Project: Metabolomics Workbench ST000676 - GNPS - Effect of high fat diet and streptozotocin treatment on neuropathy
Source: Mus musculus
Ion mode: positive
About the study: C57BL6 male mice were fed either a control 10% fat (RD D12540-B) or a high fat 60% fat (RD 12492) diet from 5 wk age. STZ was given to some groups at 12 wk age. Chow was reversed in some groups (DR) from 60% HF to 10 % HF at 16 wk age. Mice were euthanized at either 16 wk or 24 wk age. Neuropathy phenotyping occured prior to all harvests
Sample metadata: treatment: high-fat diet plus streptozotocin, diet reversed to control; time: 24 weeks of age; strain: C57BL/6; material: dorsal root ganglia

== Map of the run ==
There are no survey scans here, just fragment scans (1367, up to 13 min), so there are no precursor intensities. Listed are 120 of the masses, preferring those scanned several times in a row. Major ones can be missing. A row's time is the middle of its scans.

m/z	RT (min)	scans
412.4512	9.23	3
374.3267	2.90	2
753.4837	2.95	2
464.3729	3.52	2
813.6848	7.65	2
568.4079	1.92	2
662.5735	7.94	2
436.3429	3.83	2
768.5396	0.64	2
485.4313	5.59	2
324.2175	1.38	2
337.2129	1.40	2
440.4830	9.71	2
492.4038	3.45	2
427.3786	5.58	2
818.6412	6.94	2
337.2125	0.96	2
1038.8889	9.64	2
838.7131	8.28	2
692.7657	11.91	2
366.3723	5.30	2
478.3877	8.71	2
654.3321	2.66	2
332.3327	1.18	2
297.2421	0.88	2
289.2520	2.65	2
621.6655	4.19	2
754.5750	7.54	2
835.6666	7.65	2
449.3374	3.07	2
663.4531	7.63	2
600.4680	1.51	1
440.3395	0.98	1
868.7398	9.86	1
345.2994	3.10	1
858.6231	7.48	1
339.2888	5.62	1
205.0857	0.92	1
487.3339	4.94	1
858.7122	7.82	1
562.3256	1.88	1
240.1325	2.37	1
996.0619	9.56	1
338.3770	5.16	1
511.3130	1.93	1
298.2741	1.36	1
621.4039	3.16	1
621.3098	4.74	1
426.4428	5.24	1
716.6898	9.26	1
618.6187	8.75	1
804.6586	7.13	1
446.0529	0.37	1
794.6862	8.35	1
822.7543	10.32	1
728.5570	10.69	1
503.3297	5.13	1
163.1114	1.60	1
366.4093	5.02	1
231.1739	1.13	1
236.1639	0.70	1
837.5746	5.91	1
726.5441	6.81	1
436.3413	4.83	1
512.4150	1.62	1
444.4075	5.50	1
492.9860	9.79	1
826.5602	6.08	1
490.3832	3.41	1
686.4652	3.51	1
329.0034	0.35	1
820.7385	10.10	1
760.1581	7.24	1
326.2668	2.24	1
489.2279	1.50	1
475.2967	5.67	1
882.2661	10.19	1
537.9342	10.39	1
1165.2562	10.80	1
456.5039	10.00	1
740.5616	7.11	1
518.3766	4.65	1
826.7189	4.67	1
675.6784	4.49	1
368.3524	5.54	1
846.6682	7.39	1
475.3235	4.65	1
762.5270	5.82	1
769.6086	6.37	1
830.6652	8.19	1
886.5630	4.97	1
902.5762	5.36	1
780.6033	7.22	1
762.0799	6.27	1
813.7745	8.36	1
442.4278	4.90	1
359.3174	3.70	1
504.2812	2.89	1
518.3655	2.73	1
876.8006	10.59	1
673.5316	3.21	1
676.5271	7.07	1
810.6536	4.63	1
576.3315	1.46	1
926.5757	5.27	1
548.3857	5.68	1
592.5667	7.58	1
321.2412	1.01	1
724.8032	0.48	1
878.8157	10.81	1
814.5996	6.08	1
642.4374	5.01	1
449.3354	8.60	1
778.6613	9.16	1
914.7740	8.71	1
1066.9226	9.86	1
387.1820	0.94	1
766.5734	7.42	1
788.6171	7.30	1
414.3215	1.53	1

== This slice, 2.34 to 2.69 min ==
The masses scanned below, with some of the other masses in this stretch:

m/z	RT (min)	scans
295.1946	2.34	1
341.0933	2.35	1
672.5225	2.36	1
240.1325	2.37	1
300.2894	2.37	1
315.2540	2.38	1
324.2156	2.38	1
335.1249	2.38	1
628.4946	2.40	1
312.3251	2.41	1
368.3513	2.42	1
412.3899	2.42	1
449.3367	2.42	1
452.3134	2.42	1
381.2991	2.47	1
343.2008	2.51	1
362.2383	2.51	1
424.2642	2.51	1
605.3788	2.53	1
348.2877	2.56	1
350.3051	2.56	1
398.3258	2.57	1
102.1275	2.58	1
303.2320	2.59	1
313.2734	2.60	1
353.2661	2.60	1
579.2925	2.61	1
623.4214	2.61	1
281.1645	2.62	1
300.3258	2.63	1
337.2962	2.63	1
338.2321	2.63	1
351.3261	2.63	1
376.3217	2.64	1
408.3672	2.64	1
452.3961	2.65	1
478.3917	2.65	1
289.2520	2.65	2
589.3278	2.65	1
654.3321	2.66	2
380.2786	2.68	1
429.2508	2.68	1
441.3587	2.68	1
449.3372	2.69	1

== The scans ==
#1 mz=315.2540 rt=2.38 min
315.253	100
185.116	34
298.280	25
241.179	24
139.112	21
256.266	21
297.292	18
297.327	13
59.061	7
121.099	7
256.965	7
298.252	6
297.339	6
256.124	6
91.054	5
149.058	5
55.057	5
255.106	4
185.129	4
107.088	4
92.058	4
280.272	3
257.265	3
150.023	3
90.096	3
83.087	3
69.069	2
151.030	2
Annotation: [M+H]+ of C18H34O4; best candidate, uncertain: Dibutyl sebacate, CCCCOC(=O)CCCCCCCCC(=O)OCCCC.

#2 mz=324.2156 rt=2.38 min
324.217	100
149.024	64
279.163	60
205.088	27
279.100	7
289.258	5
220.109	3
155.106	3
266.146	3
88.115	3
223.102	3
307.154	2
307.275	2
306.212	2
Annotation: Ion formula C18H30NO4+; adduct and structure open. This scan alone may not settle the call.

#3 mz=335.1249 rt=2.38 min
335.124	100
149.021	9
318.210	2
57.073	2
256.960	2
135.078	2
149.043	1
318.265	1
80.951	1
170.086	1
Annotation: Best ion formula, uncertain: C19H20NaO4+. (p = 0.50).
Peaks: 135.078 C7H12NaO+; 149.021 C6H6NaO3+; 335.124 precursor

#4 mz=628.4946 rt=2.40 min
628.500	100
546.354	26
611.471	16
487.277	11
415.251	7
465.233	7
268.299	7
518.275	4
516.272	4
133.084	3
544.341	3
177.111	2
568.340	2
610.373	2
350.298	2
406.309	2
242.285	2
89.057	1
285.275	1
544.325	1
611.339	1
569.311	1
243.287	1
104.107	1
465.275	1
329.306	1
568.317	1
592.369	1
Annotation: Ion formula C32H70NO10+; adduct and structure open. This scan alone may not settle the call.

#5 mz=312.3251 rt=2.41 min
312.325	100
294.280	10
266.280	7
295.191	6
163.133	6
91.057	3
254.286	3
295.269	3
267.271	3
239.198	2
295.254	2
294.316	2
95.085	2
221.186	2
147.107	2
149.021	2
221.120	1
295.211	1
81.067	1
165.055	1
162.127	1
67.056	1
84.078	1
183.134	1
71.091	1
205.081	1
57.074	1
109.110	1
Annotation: Best ion formula, uncertain: C20H42NO+. This scan alone may not settle the call.

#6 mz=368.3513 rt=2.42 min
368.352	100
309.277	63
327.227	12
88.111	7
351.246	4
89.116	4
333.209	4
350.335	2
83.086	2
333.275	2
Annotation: Best ion formula, uncertain: C23H46NO2+. This scan alone may not settle the call. (p = 0.88).
Peaks: 88.111 C5H14N+; 309.277 C20H37O2+; 368.352 precursor

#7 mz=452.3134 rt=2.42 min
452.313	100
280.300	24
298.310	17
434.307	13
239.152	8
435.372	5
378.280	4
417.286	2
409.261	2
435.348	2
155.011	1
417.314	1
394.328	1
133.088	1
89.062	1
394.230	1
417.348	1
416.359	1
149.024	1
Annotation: Best ion formula, uncertain: C22H47NO6P+. This scan alone may not settle the call. (p = 0.78).
Peaks: 280.300 C19H38N+; 298.310 C19H40NO+; 452.313 precursor

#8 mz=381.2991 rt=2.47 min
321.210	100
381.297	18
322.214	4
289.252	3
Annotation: Best ion formula, uncertain: C23H41O4+. Another ion of the same compound would help confirm this. Much of the strong signal is not assigned to this ion.

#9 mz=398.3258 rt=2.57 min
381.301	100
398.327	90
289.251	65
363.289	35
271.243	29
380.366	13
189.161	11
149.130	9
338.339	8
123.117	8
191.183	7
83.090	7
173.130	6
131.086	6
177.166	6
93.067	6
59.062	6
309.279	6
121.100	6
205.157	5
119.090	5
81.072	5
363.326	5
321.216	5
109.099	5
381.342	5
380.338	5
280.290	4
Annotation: Ion formula C23H44NO4+; adduct and structure open. (p = 1.00). Likely class: Glycerolipids.
Peaks: 121.100 C9H13+; 123.117 C9H15+; 131.086 C10H11+; 205.157 C14H21O+; 271.243 C20H31+; 289.251 C20H33O+; 309.279 C20H37O2+; 363.289 C23H39O3+; 381.301 C23H41O4+; 398.327 precursor

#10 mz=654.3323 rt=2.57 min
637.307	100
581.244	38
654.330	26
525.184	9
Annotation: Best ion formula, uncertain: C33H54NO8P2+. (p = 0.51).
Chance of each structure for C33H50O8P2 [M+NH4]+: CC(C)(C)c1ccc(OP2(=O)OCC3(CO2)COP(=O)(Oc2ccc(C(C)(C)C)cc2C(C)(C)C)OC3)c(C(C)(C)C)c1 (0.38); none of these (0.62)
Peaks: 581.244 C29H43O8P2+; 637.307 C33H51O8P2+; 654.330 precursor

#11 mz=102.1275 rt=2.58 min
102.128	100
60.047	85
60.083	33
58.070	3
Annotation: Best ion formula, uncertain: C6H16N+.

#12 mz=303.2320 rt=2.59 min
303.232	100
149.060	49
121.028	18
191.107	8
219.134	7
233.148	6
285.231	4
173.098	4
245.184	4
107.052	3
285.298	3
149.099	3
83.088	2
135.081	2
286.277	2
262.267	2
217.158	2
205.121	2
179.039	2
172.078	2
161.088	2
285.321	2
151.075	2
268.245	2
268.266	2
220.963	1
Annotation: Ion C20H31O2+, likely [M+H]+ of C20H30O2; structure open. (p = 0.76).
Peaks: 121.028 C7H5O2+; 135.081 C9H11O+; 149.060 C9H9O2+; 191.107 C12H15O2+; 217.158 C15H21O+; 303.232 precursor

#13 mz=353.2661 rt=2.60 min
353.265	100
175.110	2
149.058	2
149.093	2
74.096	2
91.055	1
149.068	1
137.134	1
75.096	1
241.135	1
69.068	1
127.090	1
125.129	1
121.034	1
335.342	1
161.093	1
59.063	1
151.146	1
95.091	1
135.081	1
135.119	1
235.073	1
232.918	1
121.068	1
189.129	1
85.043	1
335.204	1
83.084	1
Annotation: Ion formula C19H38NaO4+; adduct and structure open. Another ion of the same compound would help confirm this.

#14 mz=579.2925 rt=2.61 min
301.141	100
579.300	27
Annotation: Best ion formula, uncertain: C32H44NaO8+. (p = 0.65)

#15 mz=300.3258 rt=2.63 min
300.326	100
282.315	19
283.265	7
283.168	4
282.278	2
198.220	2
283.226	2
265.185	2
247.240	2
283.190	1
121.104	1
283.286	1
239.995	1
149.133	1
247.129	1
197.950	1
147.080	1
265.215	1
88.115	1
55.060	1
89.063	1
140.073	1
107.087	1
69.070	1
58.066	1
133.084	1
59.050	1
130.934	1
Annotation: Ion C19H42NO+, likely [M+H]+ of C19H41NO; structure open. (p = 0.79).
Chance of each structure for C19H41NO [M+H]+: 1-(hexadecylamino)propan-2-ol, CCCCCCCCCCCCCCCCNCC(C)O (0.07); 1-aminononadecan-2-ol, CCCCCCCCCCCCCCCCCC(O)CN (0.06); none of these (0.87)
Peaks: 198.220 C13H28N+; 282.315 C19H40N+; 300.326 precursor

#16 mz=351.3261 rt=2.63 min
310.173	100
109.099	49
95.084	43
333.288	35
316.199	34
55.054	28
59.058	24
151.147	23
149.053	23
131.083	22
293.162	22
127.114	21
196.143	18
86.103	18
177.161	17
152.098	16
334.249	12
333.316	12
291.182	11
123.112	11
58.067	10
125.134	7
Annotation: Precursor loses H2O to 333.316. Low-mass fragments fit 55.054 C4H7+.

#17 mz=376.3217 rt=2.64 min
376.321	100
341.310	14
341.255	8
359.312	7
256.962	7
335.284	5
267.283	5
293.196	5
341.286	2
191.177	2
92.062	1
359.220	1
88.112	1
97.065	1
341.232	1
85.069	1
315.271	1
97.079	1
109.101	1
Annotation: Best ion formula, uncertain: C22H43NNaO2+. Another ion of the same compound would help confirm this.

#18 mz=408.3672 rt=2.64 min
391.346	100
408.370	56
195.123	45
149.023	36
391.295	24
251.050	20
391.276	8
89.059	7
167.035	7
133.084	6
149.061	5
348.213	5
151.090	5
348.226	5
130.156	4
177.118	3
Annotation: Ion formula C22H50NO5+; adduct and structure open. This scan alone may not settle the call.

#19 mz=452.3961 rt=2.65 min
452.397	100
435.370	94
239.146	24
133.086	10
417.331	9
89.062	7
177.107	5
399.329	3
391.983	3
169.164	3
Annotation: Tentatively CCCCCCCCCCCCCCOCCOCCOCCOCCOCCO or a related isomer (C24H50O6, [M+NH4]+). This scan alone may not settle the call. (p = 0.58).
Peaks: 435.370 C24H51O6+; 452.397 precursor

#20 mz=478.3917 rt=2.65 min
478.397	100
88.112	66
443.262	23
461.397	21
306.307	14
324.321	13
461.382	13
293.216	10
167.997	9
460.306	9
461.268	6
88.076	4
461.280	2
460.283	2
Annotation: Low-mass fragments fit 88.112 C5H14N+, 88.076 C4H10NO+.

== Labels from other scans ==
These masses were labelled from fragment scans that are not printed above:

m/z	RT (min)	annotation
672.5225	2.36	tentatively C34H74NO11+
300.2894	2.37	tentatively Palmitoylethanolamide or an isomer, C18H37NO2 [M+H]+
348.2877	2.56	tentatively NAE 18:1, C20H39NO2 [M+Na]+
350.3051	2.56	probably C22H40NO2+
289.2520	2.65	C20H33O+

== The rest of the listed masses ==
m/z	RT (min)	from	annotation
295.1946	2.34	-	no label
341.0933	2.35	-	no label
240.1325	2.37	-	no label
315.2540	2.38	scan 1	tentatively Dibutyl sebacate, C18H34O4 [M+H]+, usually a lab contaminant
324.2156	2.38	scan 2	probably C18H30NO4+
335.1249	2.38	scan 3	tentatively C19H20NaO4+
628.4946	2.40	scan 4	probably C32H70NO10+
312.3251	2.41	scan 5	tentatively C20H42NO+
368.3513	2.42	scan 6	tentatively C23H46NO2+
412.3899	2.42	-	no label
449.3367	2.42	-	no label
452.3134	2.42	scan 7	tentatively C22H47NO6P+
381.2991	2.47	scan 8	tentatively C23H41O4+ (the spectrum may be mixed)
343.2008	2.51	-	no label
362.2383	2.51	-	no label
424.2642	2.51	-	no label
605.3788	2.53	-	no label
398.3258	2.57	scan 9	C23H44NO4+
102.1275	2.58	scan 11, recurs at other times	tentatively C6H16N+ (perhaps background, or a peak's tail)
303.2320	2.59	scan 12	probably C20H30O2 [M+H]+
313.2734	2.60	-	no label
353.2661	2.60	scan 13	probably C19H38NaO4+
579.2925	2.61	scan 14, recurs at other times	tentatively C32H44NaO8+ (perhaps background, or a peak's tail)
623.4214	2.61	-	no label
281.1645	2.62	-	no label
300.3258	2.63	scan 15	probably C19H41NO [M+H]+
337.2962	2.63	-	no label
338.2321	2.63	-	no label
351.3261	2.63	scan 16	no label
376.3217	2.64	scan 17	tentatively C22H43NNaO2+
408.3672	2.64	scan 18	probably C22H50NO5+
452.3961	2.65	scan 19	tentatively CCCCCCCCCCCCCCOCCOCCOCCOCCOCCO or an isomer, C24H50O6 [M+NH4]+, usually a lab contaminant
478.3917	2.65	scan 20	no label
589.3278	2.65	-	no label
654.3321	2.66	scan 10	tentatively C33H54NO8P2+
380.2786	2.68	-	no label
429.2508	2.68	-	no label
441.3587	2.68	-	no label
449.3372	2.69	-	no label